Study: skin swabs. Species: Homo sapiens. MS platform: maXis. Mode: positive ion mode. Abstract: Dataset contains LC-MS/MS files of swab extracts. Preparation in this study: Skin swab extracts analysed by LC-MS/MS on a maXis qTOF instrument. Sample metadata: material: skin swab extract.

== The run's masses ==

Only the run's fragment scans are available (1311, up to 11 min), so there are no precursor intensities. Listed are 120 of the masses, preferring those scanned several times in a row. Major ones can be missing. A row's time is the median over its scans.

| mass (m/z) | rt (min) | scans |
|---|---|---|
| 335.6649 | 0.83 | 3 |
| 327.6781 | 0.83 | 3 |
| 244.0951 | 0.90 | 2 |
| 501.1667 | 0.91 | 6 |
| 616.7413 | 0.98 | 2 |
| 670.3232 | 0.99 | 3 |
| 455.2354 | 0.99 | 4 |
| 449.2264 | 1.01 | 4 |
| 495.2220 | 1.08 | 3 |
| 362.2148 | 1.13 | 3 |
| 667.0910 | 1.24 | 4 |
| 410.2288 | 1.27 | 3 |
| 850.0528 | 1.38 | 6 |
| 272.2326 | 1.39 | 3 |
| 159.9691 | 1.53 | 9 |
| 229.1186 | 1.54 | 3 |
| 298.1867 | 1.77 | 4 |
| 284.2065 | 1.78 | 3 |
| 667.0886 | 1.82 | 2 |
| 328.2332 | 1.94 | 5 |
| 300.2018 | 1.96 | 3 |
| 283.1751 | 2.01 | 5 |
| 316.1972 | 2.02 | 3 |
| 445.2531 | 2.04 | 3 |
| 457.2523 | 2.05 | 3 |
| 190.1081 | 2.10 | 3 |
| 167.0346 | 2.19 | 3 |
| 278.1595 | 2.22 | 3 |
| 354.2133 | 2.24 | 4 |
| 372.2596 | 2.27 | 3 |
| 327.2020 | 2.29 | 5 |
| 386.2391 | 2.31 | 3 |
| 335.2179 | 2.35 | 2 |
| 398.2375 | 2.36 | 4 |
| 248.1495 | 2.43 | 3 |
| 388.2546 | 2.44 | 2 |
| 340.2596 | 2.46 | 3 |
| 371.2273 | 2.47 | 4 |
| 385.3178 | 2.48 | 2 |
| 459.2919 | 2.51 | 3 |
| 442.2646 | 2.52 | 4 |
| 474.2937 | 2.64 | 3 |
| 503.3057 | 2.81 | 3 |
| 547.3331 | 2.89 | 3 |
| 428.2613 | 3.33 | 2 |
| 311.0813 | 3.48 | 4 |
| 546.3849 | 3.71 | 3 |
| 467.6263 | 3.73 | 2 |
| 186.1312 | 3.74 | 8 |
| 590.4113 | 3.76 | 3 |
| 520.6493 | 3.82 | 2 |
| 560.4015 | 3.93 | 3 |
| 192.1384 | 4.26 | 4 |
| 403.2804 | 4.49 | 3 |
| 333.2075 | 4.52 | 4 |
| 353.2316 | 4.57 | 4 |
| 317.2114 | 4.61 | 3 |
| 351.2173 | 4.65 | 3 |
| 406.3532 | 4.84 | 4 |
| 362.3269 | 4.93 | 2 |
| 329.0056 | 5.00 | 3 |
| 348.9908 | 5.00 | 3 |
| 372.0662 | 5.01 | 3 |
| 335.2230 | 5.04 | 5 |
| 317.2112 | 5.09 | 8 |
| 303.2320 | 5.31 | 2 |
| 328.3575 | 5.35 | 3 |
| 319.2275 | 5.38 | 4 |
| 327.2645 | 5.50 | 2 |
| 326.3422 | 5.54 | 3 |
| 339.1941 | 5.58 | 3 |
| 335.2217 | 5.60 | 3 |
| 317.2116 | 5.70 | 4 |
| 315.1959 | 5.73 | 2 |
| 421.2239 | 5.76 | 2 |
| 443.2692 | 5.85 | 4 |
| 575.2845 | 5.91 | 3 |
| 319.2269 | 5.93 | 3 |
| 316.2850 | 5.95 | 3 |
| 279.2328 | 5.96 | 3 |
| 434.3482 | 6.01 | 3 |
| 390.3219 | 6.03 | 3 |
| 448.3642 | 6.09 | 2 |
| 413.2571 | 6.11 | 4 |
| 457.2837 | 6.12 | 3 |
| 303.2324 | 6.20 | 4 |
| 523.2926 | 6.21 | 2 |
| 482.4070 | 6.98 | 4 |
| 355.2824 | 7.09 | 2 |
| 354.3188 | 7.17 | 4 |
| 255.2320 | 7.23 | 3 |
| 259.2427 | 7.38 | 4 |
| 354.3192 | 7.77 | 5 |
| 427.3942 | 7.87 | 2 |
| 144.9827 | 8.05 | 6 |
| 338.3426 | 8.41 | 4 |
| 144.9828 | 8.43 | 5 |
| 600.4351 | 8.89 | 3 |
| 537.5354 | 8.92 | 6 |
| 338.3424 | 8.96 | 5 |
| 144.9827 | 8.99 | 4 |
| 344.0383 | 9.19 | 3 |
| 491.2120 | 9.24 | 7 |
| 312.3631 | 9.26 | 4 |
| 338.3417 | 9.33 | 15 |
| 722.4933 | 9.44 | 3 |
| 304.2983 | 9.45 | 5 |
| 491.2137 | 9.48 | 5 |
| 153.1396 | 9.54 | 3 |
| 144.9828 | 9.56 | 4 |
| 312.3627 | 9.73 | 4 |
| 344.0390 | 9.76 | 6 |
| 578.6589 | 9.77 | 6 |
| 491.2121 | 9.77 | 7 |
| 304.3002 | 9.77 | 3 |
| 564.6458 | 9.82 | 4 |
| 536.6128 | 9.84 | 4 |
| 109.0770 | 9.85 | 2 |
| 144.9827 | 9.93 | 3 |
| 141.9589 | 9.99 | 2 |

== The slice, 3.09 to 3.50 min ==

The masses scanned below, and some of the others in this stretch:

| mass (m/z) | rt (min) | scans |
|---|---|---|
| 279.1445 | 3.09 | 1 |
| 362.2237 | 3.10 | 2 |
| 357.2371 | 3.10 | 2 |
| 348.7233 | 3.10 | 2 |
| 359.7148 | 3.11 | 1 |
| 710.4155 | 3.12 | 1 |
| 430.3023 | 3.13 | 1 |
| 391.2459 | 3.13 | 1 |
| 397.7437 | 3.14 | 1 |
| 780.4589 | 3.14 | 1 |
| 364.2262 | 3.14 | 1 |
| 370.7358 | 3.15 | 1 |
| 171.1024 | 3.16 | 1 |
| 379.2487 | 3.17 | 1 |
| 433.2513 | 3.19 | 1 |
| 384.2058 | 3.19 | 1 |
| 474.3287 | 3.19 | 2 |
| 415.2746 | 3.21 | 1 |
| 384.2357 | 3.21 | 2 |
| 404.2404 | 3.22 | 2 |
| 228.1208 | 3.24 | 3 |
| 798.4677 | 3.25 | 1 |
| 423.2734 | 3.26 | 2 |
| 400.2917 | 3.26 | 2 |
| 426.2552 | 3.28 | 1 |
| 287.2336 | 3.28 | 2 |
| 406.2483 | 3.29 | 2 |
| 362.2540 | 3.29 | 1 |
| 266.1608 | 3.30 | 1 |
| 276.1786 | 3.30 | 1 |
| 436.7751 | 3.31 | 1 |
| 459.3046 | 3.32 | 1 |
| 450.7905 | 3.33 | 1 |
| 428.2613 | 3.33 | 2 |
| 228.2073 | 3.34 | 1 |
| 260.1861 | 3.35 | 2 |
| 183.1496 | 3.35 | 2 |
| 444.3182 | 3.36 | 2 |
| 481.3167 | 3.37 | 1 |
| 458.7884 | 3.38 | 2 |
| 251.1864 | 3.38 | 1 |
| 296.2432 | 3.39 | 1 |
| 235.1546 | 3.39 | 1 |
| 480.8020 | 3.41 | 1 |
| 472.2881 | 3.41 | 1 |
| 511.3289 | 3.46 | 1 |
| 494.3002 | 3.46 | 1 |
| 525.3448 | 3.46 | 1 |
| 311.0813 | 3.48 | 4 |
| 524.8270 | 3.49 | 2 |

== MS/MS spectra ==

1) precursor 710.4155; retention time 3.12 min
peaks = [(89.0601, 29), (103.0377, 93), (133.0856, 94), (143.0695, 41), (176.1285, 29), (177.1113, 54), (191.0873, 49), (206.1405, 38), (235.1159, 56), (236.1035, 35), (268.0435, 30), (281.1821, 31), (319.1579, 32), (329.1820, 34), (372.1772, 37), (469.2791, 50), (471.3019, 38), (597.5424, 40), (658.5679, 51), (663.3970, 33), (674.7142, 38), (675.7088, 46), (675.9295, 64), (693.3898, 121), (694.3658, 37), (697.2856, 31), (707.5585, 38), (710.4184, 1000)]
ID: Precursor loses NH3 to 693.3898. Small ions: 103.0377 C4H7O3+, 89.0601 C4H9O2+. Possible markers: 89.0601 (polyethylene glycol unit). Formula candidates: C34H65NO12P+ 0.09.

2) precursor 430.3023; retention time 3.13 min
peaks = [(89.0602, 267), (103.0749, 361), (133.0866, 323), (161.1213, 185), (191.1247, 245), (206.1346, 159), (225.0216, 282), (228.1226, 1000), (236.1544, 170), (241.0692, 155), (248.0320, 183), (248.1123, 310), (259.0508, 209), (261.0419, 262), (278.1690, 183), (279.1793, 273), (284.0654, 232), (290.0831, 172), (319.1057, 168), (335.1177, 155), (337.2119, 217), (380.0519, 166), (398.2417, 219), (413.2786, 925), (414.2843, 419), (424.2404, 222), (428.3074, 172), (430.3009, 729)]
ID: Precursor loses NH3 to 413.2786. Small ions: 89.0602 C4H9O2+. Possible markers: 89.0602 (polyethylene glycol unit).

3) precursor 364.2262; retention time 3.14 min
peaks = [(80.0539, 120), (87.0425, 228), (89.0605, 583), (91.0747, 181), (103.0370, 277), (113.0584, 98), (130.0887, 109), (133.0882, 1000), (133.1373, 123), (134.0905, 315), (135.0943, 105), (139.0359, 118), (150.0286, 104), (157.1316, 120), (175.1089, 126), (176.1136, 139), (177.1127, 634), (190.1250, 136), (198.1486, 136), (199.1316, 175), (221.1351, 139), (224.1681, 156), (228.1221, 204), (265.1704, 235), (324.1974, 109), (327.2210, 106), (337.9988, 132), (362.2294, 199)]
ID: Small ions: 103.0370 C4H7O3+, 91.0747 C4H11O2+, 89.0605 C4H9O2+, 87.0425 C4H7O2+. Possible markers: 89.0605 (polyethylene glycol unit).

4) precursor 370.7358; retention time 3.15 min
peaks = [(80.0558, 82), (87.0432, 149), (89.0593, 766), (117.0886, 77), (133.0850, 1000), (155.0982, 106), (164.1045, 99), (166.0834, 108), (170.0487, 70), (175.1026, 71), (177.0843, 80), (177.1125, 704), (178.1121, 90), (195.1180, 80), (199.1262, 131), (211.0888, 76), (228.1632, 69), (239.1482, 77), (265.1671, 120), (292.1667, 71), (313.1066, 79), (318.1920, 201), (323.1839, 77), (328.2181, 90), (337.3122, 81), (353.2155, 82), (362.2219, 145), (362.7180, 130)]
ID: Small ions: 89.0593 C4H9O2+, 87.0432 C4H7O2+. Possible markers: 89.0593 (polyethylene glycol unit).

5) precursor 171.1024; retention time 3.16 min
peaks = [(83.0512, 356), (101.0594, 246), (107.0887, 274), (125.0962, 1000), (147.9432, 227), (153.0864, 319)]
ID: Likely formula C9H14O3 ([M+H]+, ion C9H15O3+).
Assigned peaks: 101.0594 C5H9O2+ (loss of C4H6O); 125.0962 C8H13O+ (loss of CH2O2)

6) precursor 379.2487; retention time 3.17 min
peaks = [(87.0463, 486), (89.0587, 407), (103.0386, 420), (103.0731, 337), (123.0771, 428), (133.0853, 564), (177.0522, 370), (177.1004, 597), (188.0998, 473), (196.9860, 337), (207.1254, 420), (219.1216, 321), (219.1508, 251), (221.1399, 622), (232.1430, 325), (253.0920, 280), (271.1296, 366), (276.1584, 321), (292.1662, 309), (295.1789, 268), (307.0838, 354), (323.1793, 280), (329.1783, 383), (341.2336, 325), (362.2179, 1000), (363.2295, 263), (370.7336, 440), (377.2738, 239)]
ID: Small ions: 103.0386 C4H7O3+, 89.0587 C4H9O2+. Possible markers: 89.0587 (polyethylene glycol unit).

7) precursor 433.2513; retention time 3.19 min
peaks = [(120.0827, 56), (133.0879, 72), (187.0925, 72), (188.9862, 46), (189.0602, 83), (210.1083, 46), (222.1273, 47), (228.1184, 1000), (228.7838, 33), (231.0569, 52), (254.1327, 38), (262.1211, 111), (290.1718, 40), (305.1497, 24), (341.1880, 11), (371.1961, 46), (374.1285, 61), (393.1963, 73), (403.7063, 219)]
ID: [2M+Na]+ of C9H19NO4; a weak lead is Dexpanthenol, CC(C)(CO)C(O)C(=O)NCCCO or something close to it. This ion alone may not settle the call.
Assigned peaks: 187.0925 C7H16NaO4+; 210.1083 C9H17NNaO3+; 228.1184 C9H19NNaO4+

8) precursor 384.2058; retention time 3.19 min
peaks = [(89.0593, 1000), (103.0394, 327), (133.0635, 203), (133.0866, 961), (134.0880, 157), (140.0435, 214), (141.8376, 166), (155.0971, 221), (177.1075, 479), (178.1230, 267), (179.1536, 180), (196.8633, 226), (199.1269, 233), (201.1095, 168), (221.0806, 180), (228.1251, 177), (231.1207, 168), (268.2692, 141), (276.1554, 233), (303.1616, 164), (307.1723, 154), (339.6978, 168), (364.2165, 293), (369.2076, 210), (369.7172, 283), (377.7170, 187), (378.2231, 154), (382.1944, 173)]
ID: Small ions: 140.0435 C5H6N3O2+, 89.0593 C4H9O2+. Possible markers: 89.0593 (polyethylene glycol unit).

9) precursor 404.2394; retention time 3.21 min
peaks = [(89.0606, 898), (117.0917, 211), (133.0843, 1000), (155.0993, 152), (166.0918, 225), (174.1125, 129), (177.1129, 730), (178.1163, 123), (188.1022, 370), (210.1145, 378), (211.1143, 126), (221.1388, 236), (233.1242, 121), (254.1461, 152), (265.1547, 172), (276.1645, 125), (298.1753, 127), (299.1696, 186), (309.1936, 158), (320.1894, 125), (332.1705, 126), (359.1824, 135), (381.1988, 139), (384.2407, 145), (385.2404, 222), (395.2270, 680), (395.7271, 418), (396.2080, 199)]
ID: Precursor loses C2H7N to 359.1824. Small ions: 89.0606 C4H9O2+. Possible markers: 89.0606 (polyethylene glycol unit).

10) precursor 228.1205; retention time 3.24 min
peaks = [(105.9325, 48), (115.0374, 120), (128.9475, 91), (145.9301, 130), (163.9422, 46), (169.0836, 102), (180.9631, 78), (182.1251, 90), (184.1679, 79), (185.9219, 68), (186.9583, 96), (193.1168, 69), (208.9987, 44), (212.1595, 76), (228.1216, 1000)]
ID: Best ion formula, uncertain: C11H18NO4+. A better scan would help confirm this.

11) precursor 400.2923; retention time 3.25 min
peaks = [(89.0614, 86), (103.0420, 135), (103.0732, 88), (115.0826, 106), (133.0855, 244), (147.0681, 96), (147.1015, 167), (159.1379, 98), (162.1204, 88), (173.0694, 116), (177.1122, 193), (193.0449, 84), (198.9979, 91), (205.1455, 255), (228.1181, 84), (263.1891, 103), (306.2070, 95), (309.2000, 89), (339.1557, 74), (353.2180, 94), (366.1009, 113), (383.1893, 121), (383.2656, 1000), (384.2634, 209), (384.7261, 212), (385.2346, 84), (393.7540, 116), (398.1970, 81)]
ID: Precursor loses NH3 to 383.2656. Small ions: 89.0614 C4H9O2+. Formula candidates: C24H38N3O2+ 0.37.

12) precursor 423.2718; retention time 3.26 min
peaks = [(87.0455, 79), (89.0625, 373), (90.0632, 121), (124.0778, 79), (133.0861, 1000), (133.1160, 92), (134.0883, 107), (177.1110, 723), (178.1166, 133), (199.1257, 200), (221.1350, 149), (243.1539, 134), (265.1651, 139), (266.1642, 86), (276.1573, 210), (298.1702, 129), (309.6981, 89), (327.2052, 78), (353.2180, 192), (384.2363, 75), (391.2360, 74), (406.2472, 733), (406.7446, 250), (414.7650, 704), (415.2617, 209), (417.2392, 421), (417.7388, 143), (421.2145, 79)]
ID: Precursor loses NH3 to 406.2472. Small ions: 87.0455 C4H7O2+.

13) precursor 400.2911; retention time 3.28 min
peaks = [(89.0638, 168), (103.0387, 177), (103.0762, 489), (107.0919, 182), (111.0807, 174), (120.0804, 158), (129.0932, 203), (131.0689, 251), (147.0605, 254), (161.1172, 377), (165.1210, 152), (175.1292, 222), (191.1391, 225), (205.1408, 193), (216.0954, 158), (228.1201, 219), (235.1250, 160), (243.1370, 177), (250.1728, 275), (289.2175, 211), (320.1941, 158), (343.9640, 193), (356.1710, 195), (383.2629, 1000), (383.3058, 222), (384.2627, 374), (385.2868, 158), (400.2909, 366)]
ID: Precursor loses NH3 to 383.2629.

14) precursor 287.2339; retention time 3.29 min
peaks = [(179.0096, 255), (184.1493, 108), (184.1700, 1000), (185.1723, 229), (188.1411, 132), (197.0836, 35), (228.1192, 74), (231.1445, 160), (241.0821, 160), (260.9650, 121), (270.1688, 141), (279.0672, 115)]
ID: The ion is C15H31N2O3+. A better scan would help confirm this.

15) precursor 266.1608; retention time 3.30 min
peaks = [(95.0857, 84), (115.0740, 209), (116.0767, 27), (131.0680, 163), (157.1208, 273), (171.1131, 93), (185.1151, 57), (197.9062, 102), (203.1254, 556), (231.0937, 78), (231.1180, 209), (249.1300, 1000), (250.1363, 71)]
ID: Formula candidates: C11H24NO6+ 0.25.

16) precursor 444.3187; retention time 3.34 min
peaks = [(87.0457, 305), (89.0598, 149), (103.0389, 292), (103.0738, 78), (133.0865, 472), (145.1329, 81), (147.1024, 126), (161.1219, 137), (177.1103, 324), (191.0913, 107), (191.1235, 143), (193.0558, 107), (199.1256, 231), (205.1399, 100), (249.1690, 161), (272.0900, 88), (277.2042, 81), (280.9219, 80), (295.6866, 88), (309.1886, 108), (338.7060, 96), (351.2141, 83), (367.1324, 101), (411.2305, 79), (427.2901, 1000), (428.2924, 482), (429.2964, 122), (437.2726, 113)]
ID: Precursor loses NH3 to 427.2901. Small ions: 89.0598 C4H9O2+, 87.0457 C4H7O2+.

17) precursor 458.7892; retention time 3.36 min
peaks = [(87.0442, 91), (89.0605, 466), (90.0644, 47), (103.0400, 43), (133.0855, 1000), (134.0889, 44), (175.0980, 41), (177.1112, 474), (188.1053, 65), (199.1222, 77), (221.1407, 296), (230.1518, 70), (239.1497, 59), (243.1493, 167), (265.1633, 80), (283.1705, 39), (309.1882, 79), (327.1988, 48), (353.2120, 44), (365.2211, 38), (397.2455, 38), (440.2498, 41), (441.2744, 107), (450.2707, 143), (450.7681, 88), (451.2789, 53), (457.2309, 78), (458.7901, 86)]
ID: Small ions: 89.0605 C4H9O2+, 87.0442 C4H7O2+. Possible markers: 89.0605 (polyethylene glycol unit).

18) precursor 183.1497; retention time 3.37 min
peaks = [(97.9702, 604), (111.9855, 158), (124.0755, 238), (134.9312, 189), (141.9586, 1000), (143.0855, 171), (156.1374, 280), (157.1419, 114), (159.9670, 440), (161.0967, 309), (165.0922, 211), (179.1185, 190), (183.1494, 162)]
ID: Best ion formula, uncertain: C10H19N2O+. A better scan would help confirm this. Much of the strong signal is not assigned to this ion.

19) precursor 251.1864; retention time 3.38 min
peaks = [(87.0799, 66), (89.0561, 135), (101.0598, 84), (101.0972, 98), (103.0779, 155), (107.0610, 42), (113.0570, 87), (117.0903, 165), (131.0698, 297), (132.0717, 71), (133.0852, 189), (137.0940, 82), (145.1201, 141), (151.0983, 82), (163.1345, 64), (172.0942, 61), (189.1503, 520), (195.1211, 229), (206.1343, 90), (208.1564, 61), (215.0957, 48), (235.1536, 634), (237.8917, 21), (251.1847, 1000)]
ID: [M+H]+ of C12H26O5; a weak lead is Tetraethyleneglycol monobutyl ether, CCCCOCCOCCOCCOCCO or something close to it. A better scan would help confirm this.
Assigned peaks: 87.0799 C5H11O+; 101.0598 C5H9O2+; 101.0972 C6H13O+; 117.0903 C6H13O2+; 131.0698 C6H11O3+; 133.0852 C6H13O3+; 137.0940 C9H13O+; 163.1345 C8H19O3+ (loss of C4H8O2); 189.1503 C10H21O3+ (loss of C2H6O2); 195.1211 C8H19O5+ (loss of C4H8); 235.1536 C11H23O5+ (loss of CH4); 251.1847 C12H27O5+ precursor
Chance of each structure for C12H26O5 [M+H]+: Tetraethyleneglycol monobutyl ether, CCCCOCCOCCOCCOCCO: 0.28; something else: 0.72

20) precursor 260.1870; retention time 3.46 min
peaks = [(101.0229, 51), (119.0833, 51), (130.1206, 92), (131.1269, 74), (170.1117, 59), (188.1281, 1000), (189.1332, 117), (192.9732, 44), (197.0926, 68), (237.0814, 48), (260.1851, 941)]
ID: Formula candidates: C13H26NO4+ 0.35.

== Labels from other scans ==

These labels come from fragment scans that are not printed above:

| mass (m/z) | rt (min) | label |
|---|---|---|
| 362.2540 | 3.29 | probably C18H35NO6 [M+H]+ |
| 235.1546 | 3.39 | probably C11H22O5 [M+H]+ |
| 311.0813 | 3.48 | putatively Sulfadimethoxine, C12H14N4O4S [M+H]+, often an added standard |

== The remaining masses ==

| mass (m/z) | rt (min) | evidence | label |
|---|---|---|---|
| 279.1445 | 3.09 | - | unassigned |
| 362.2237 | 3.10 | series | likely a PEG-type polymer or detergent, one of a series with steps of C2H4O |
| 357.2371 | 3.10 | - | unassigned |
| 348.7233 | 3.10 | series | likely a PEG-type polymer or detergent, one of a series with steps of C2H4O |
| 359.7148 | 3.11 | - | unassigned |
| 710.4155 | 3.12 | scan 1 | unassigned |
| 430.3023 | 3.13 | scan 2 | unassigned |
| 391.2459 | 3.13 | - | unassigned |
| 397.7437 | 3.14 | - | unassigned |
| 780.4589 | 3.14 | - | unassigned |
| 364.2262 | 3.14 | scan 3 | unassigned |
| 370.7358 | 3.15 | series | likely a PEG-type polymer or detergent, one of a series with steps of C2H4O |
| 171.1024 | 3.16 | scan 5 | probably C9H14O3 [M+H]+ |
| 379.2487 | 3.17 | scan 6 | unassigned |
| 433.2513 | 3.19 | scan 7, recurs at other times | tentatively Dexpanthenol or an isomer, C9H19NO4 [2M+Na]+ (perhaps background, or a peak's tail) |
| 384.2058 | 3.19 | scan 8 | unassigned |
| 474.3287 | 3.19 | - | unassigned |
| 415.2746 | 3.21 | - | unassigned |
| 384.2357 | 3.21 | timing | probably [M+Na]+ of the molecule that gives 362.2540 (C18H35NO6) |
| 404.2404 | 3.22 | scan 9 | unassigned |
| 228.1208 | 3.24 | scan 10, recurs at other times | tentatively C11H18NO4+ (perhaps background, or a peak's tail) |
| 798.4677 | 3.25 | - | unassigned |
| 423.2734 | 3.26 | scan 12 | unassigned |
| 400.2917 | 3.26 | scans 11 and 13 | unassigned |
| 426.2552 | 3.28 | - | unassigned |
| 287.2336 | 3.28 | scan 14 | probably C15H31N2O3+ |
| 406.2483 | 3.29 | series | likely a PEG-type polymer or detergent, one of a series with steps of C2H4O |
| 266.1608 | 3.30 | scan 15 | unassigned |
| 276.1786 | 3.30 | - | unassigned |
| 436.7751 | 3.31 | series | likely a PEG-type polymer or detergent, one of a series with steps of C2H4O |
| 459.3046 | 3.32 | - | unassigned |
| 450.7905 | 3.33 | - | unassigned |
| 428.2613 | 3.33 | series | likely a PEG-type polymer or detergent, one of a series with steps of C2H4O |
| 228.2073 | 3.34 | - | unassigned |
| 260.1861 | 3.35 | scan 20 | unassigned |
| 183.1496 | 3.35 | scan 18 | tentatively C10H19N2O+ (the spectrum may be mixed) |
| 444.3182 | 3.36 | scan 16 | unassigned |
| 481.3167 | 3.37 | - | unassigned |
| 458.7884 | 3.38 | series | likely a PEG-type polymer or detergent, one of a series with steps of C2H4O |
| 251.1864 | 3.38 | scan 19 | tentatively Tetraethyleneglycol monobutyl ether or an isomer, C12H26O5 [M+H]+, usually a lab contaminant |
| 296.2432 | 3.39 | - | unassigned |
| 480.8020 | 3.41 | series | likely a PEG-type polymer or detergent, one of a series with steps of C2H4O |
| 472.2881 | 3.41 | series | likely a PEG-type polymer or detergent, one of a series with steps of C2H4O |
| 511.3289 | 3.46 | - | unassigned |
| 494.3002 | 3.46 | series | likely a PEG-type polymer or detergent, one of a series with steps of C2H4O |
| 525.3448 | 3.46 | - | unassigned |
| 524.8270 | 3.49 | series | likely a PEG-type polymer or detergent, one of a series with steps of C2H4O |

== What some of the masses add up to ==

- At 3.29 min, 2 masses probably come from one molecule, C18H35NO6: 362.2540 [M+H]+ and 384.2357 [M+Na]+.